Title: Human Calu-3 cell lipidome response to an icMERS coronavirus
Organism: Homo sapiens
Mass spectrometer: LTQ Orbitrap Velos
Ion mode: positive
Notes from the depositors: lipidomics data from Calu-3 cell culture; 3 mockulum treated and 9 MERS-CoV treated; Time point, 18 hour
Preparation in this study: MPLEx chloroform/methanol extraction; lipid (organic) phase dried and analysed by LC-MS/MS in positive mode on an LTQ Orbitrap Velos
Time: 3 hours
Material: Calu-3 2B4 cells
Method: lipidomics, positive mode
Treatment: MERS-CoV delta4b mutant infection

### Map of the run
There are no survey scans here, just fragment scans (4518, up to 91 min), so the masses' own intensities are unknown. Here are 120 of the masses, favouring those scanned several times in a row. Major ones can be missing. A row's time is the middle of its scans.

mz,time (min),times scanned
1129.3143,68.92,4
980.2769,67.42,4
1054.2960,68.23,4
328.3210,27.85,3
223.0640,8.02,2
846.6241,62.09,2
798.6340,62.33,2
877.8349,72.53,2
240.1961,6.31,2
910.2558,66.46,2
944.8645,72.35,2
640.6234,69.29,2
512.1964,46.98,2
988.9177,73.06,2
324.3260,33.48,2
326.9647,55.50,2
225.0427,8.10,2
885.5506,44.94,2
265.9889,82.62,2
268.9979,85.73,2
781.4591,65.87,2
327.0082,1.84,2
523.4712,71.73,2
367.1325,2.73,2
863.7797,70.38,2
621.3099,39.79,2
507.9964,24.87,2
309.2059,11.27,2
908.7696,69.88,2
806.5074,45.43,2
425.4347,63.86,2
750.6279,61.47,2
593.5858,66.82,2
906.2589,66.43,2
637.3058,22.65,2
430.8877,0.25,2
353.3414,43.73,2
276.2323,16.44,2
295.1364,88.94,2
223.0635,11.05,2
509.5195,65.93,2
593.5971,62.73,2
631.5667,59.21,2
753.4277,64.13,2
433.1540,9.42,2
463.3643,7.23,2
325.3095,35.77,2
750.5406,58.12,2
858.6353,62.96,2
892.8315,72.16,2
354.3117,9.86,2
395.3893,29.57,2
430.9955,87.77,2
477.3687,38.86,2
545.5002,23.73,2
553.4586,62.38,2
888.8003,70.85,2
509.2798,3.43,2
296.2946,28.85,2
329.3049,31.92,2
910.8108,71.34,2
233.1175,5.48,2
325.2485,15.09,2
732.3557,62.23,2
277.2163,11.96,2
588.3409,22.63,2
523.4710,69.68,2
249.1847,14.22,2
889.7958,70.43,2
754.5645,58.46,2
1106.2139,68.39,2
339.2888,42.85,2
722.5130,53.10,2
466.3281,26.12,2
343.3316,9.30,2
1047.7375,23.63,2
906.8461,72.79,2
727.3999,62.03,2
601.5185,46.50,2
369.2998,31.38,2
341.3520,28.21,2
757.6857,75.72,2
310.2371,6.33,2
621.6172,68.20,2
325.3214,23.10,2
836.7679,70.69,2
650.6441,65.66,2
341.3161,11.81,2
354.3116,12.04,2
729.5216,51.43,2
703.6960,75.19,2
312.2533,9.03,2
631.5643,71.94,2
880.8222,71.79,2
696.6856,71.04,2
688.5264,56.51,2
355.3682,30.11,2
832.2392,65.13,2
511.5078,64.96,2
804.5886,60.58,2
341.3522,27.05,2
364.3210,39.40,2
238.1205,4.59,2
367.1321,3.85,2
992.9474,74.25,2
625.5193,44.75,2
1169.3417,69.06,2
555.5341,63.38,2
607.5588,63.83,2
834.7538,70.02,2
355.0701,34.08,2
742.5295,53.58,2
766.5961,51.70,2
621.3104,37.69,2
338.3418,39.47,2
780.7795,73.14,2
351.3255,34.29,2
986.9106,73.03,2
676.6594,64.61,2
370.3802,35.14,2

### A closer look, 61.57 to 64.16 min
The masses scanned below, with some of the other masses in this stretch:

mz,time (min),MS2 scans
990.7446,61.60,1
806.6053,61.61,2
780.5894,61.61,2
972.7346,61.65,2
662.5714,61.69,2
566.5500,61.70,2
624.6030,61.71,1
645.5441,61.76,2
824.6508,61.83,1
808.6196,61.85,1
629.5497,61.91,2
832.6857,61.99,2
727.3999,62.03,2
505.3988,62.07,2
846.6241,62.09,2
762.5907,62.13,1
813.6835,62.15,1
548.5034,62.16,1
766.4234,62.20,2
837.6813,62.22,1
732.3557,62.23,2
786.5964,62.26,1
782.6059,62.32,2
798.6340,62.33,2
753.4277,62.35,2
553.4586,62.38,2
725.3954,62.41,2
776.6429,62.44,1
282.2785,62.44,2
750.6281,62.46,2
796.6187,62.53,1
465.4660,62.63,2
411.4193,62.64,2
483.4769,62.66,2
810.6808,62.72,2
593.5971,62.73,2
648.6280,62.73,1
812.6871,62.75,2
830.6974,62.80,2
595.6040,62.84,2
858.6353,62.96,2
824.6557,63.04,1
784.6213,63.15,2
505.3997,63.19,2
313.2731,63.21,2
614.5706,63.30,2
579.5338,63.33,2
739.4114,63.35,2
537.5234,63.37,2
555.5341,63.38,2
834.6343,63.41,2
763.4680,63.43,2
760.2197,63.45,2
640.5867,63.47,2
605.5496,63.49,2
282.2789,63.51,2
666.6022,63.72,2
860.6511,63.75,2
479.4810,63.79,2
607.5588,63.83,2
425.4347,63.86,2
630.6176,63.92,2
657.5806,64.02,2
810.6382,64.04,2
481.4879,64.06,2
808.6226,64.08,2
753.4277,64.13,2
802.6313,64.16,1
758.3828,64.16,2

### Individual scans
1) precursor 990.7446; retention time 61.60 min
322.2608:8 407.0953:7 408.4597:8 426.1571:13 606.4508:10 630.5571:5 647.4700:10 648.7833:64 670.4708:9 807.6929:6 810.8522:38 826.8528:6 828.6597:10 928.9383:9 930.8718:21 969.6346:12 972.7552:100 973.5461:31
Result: Best ion formula, uncertain: C54H104NO14+. Another ion of the same compound would help confirm this.

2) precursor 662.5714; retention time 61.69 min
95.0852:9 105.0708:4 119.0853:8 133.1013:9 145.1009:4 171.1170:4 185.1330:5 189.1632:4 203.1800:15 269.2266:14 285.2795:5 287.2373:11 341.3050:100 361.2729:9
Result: [M+NH4]+ of C41H72O5. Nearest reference: DG 18:0_20:4; the fit is partial. Double-bond positions are not determined.
Peak formulas, by exact mass: 361.2729: C23H37O3+; 341.3050: C21H41O3+; 287.2373: C20H31O+; 285.2795: C18H37O2+; 269.2266: C20H29+; 203.1800: C15H23+; 189.1632: C14H21+; 185.1330: C14H17+; 171.1170: C13H15+; 133.1013: C10H13+; 119.0853: C9H11+; 105.0708: C8H9+; 95.0852: C7H11+

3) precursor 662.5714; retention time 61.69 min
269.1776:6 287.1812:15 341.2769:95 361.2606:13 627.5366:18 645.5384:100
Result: Best ion formula, uncertain: C41H76NO5+.

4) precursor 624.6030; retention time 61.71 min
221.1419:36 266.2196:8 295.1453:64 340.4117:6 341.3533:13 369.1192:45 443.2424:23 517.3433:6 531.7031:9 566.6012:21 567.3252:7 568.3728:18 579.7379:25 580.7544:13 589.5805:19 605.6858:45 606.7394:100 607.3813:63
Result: Likely siloxane background ion. This scan alone may not settle the call.

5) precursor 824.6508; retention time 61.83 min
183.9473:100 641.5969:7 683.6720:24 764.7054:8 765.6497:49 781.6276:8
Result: Best ion formula, uncertain: C48H91NO7P+. This scan alone may not settle the call. Much of the strong signal is not assigned to this ion.

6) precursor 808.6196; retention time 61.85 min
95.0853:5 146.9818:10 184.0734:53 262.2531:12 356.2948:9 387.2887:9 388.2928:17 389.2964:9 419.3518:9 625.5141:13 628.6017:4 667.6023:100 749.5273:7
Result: Best ion formula, uncertain: C47H87NO7P+. Likely class: Glycerophospholipids.
Peak formulas, by exact mass: 667.6023: C45H79O3+; 628.6017: C42H78NO2+; 419.3518: C27H47O3+; 387.2887: C25H39O3+; 356.2948: C24H38NO+; 262.2531: C18H32N+; 184.0734: C5H15NO4P+; 95.0853: C7H11+

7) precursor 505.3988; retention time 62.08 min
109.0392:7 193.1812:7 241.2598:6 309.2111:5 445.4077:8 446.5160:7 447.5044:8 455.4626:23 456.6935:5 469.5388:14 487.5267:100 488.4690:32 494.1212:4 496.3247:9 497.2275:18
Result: Best ion formula, uncertain: C30H53N2O4+. This scan alone may not settle the call.

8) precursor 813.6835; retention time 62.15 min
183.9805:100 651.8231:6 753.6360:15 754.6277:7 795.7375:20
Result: Best ion formula, uncertain: C47H94N2O6P+. This scan alone may not settle the call.

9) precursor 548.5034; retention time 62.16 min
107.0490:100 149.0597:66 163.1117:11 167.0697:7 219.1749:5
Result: [M+NH4]+ of C35H62O3; probably Irganox 1076, CCCCCCCCCCCCCCCCCCOC(=O)CCc1cc(C(C)(C)C)c(O)c(C(C)(C)C)c1 or a near isomer. Likely class: Fatty Acyls.
Peak formulas, by exact mass: 219.1749: C15H23O+; 167.0697: C9H11O3+; 163.1117: C11H15O+; 149.0597: C9H9O2+; 107.0490: C7H7O+

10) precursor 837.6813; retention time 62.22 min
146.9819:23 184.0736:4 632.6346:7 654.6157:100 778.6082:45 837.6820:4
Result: Likely the lipid SM 42:1;O2 (C47H95N2O6P, [M+Na]+).
Peak formulas, by exact mass: 837.6820: C47H95N2NaO6P+ precursor; 778.6082: C44H86NNaO6P+; 654.6157: C42H81NNaO2+; 632.6346: C42H82NO2+; 146.9819: C2H5NaO4P+

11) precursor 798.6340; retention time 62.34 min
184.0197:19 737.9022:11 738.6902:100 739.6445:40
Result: Best ion formula, uncertain: C46H89NO7P+. This scan alone may not settle the call. Much of the strong signal is not assigned to this ion.

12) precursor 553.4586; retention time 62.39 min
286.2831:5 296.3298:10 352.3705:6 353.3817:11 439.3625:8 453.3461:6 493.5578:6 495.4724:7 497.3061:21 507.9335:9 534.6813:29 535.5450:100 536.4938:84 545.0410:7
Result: Best ion formula, uncertain: C35H62NaO3+. Another ion of the same compound would help confirm this.

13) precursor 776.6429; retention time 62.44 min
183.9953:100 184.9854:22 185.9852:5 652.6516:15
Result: Best ion formula, uncertain: C44H89NO7P+. What was isolated is the M+2 isotope of that ion.

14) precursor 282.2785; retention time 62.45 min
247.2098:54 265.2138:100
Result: Ion formula C18H36NO+; adduct and structure open. This scan alone may not settle the call. Much of the strong signal is not assigned to this ion.

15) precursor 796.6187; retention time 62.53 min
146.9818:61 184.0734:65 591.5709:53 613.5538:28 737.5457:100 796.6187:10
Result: Best ion formula, uncertain: C44H88NNaO7P+.
Peak formulas, by exact mass: 796.6187: C44H88NNaO7P+ precursor; 737.5457: C41H79NaO7P+; 146.9818: C2H5NaO4P+

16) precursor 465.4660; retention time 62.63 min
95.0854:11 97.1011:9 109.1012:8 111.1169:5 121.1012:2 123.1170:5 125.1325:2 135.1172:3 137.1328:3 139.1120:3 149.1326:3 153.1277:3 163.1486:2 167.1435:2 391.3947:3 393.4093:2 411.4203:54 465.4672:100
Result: Best ion formula, uncertain: C31H61O2+. Another ion of the same compound would help confirm this.
Peak formulas, by exact mass: 465.4672: C31H61O2+ precursor; 411.4203: C27H55O2+; 393.4093: C27H53O+; 391.3947: C27H51O+; 167.1435: C11H19O+; 163.1486: C12H19+; 153.1277: C10H17O+; 149.1326: C11H17+; 139.1120: C9H15O+; 137.1328: C10H17+; 135.1172: C10H15+; 125.1325: C9H17+; 123.1170: C9H15+; 121.1012: C9H13+; 111.1169: C8H15+; 109.1012: C8H13+; 97.1011: C7H13+; 95.0854: C7H11+

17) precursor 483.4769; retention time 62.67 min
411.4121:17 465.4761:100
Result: Best ion formula, uncertain: C31H63O3+. Another ion of the same compound would help confirm this. Much of the strong signal is not assigned to this ion.

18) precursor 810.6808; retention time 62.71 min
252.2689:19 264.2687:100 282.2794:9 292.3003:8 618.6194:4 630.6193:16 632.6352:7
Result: Lipid: HexCer 18:1;O2/24:1 (C48H91NO8, [M+H]+).
Peak formulas, by exact mass: 632.6352: C42H82NO2+; 630.6193: C42H80NO2+; 618.6194: C41H80NO2+; 292.3003: C20H38N+; 282.2794: C18H36NO+; 264.2687: C18H34N+; 252.2689: C17H34N+

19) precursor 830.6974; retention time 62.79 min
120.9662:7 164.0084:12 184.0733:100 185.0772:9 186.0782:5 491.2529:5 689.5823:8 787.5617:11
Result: [M+H]+ of PC O-40:1, C48H96NO7P (rule-based lipid annotation).
Peak formulas, by exact mass: 689.5823: C40H82O6P+; 184.0733: C5H15NO4P+

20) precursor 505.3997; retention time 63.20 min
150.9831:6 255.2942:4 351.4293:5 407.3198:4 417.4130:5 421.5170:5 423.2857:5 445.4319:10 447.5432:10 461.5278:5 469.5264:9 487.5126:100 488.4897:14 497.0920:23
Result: Best ion formula, uncertain: C30H53N2O4+. This scan alone may not settle the call.

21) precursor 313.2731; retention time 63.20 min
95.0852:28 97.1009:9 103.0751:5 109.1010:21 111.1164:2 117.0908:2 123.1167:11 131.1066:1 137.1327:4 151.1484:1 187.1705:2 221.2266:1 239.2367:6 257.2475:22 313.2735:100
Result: Ion formula C19H37O3+; adduct and structure open. Likely class: Glycerolipids. May be an in-source fragment.
Peak formulas, by exact mass: 313.2735: C19H37O3+ precursor; 257.2475: C16H33O2+; 239.2367: C16H31O+; 221.2266: C16H29+; 151.1484: C11H19+; 137.1327: C10H17+; 131.1066: C7H15O2+; 123.1167: C9H15+; 117.0908: C6H13O2+; 111.1164: C8H15+; 109.1010: C8H13+; 103.0751: C5H11O2+; 97.1009: C7H13+; 95.0852: C7H11+

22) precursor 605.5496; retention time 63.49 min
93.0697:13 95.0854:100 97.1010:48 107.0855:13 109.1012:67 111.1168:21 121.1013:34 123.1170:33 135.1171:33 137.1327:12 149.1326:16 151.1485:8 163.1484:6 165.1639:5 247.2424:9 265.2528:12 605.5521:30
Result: C39H73O4+; most likely C39H74O5 as [M+H-H2O]+. No structure assigned. Likely class: Glycerolipids.
Peak formulas, by exact mass: 605.5521: C39H73O4+ precursor; 265.2528: C18H33O+; 247.2424: C18H31+; 165.1639: C12H21+; 163.1484: C12H19+; 151.1485: C11H19+; 149.1326: C11H17+; 137.1327: C10H17+; 135.1171: C10H15+; 123.1170: C9H15+; 121.1013: C9H13+; 111.1168: C8H15+; 109.1012: C8H13+; 107.0855: C8H11+; 97.1010: C7H13+; 95.0854: C7H11+; 93.0697: C7H9+

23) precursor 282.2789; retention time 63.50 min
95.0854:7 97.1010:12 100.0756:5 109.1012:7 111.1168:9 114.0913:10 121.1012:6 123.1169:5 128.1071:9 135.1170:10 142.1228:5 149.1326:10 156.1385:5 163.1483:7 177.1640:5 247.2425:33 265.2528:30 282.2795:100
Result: [M+H]+ of FA 18:1 amide, C18H35NO; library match, given at the level the spectrum supports.
Peak formulas, by exact mass: 282.2795: C18H36NO+ precursor; 265.2528: C18H33O+; 247.2425: C18H31+; 156.1385: C9H18NO+; 149.1326: C11H17+; 142.1228: C8H16NO+; 135.1170: C10H15+; 128.1071: C7H14NO+; 123.1169: C9H15+; 121.1012: C9H13+; 114.0913: C6H12NO+; 111.1168: C8H15+; 109.1012: C8H13+; 100.0756: C5H10NO+; 97.1010: C7H13+; 95.0854: C7H11+

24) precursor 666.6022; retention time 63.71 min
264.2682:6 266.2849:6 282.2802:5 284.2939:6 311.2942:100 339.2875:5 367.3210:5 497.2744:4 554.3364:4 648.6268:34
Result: C41H80NO5+; most likely C41H76O5 as [M+NH4]+. No structure assigned. Likely class: Glycerolipids.
Peak formulas, by exact mass: 367.3210: C23H43O3+; 311.2942: C20H39O2+; 284.2939: C18H38NO+; 282.2802: C18H36NO+; 266.2849: C18H36N+; 264.2682: C18H34N+

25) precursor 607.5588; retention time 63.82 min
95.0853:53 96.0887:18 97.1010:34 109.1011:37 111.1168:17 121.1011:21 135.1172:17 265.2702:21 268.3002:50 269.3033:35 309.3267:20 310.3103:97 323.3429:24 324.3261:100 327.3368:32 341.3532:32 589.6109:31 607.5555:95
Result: Small ions: 135.1172 C10H15+, 121.1011 C9H13+, 111.1168 C8H15+, 109.1011 C8H13+, 97.1010 C7H13+, 95.0853 C7H11+. Formula: undetermined. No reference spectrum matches.

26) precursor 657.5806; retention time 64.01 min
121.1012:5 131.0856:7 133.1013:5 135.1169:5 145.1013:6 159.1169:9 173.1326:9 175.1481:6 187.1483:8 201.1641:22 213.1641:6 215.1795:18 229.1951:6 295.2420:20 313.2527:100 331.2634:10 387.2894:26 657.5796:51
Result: Ion formula C43H77O4+; adduct and structure open. Likely class: Glycerolipids.
Peak formulas, by exact mass: 657.5796: C43H77O4+ precursor; 387.2894: C25H39O3+; 331.2634: C22H35O2+; 313.2527: C22H33O+; 295.2420: C22H31+; 229.1951: C17H25+; 215.1795: C16H23+; 213.1641: C16H21+; 201.1641: C15H21+; 187.1483: C14H19+; 175.1481: C13H19+; 173.1326: C13H17+; 159.1169: C12H15+; 145.1013: C11H13+; 135.1169: C10H15+; 133.1013: C10H13+; 131.0856: C10H11+; 121.1012: C9H13+

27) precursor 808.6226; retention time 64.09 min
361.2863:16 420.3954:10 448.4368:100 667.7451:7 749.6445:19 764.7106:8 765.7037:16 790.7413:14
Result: Ion formula C47H87NO7P+; adduct and structure open. This scan alone may not settle the call.

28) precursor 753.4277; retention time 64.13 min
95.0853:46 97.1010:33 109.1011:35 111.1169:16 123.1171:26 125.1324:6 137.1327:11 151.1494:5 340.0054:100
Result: Small ions: 137.1327 C10H17+, 125.1324 C9H17+, 123.1171 C9H15+, 111.1169 C8H15+, 109.1011 C8H13+, 97.1010 C7H13+, 95.0853 C7H11+. Formula: undetermined. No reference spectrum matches.

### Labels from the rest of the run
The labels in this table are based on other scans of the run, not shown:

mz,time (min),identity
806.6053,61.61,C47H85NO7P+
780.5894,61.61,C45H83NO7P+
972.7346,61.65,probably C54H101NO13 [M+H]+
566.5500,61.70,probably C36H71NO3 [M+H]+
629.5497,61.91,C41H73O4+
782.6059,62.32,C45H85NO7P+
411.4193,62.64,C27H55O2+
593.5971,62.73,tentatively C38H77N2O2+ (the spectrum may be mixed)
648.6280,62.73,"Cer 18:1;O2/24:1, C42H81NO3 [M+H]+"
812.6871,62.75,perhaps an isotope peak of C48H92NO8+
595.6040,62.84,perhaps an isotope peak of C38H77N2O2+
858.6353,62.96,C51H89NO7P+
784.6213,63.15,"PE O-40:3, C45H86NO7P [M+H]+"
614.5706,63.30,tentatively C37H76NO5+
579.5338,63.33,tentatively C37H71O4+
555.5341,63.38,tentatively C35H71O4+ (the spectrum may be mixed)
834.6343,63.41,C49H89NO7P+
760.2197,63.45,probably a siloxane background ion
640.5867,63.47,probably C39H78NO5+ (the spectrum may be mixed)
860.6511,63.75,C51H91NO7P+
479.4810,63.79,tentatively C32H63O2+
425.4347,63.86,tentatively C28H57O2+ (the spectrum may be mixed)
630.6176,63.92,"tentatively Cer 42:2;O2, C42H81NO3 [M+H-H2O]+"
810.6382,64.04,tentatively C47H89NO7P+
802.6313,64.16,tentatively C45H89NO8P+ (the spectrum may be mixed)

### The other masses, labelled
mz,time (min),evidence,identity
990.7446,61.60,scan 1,tentatively C54H104NO14+
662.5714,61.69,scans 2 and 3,"tentatively DG 18:0_20:4 or an isomer, C41H72O5 [M+NH4]+"
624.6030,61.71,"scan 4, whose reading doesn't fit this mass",not assigned
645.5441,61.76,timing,probably [M+H]+ of the molecule that gives 662.5714 (tentatively DG 18:0_20:4 or an isomer)
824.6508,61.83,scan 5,tentatively C48H91NO7P+ (the spectrum may be mixed)
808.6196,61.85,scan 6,tentatively C47H87NO7P+
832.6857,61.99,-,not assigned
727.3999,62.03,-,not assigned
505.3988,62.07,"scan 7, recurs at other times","tentatively C30H53N2O4+ (perhaps background, or a peak's tail)"
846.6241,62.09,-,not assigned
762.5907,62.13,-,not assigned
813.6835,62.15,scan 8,tentatively C47H94N2O6P+
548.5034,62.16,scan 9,"likely Irganox 1076 or an isomer, C35H62O3 [M+NH4]+, usually a lab contaminant"
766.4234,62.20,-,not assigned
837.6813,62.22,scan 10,"likely SM 42:1;O2, C47H95N2O6P [M+Na]+"
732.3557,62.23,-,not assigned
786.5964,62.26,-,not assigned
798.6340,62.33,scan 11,tentatively C46H89NO7P+ (the spectrum may be mixed)
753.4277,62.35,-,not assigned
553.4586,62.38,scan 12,tentatively C35H62NaO3+
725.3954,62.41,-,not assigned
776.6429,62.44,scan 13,perhaps an isotope peak of C44H89NO7P+
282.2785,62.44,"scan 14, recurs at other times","probably C18H36NO+ (the spectrum may be mixed) (perhaps background, or a peak's tail)"
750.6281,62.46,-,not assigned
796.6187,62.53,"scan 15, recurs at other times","tentatively C44H88NNaO7P+ (perhaps background, or a peak's tail)"
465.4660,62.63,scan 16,tentatively C31H61O2+
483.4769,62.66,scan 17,tentatively C31H63O3+ (the spectrum may be mixed)
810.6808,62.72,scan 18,"HexCer 18:1;O2/24:1, C48H91NO8 [M+H]+"
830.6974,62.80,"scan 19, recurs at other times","PC O-40:1, C48H96NO7P [M+H]+ (perhaps background, or a peak's tail)"
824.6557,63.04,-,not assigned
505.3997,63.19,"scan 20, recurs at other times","tentatively C30H53N2O4+ (perhaps background, or a peak's tail)"
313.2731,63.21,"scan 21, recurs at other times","C19H37O3+ (perhaps background, or a peak's tail)"
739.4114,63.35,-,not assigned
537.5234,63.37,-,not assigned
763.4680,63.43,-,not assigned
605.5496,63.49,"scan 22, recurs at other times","probably C39H74O5 [M+H-H2O]+ (perhaps background, or a peak's tail)"
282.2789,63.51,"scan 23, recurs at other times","putatively FA 18:1 amide, C18H35NO [M+H]+, usually a lab contaminant (perhaps background, or a peak's tail)"
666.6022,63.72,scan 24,probably C41H76O5 [M+NH4]+
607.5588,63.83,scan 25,not assigned
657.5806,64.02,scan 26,C43H77O4+
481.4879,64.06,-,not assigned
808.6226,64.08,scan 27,probably C47H87NO7P+
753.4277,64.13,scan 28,not assigned
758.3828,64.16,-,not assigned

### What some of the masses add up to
- At 61.69 min, 2 masses probably come from one molecule, tentatively DG 18:0_20:4 or an isomer (C41H72O5): 662.5714 [M+NH4]+ and 645.5441 [M+H]+.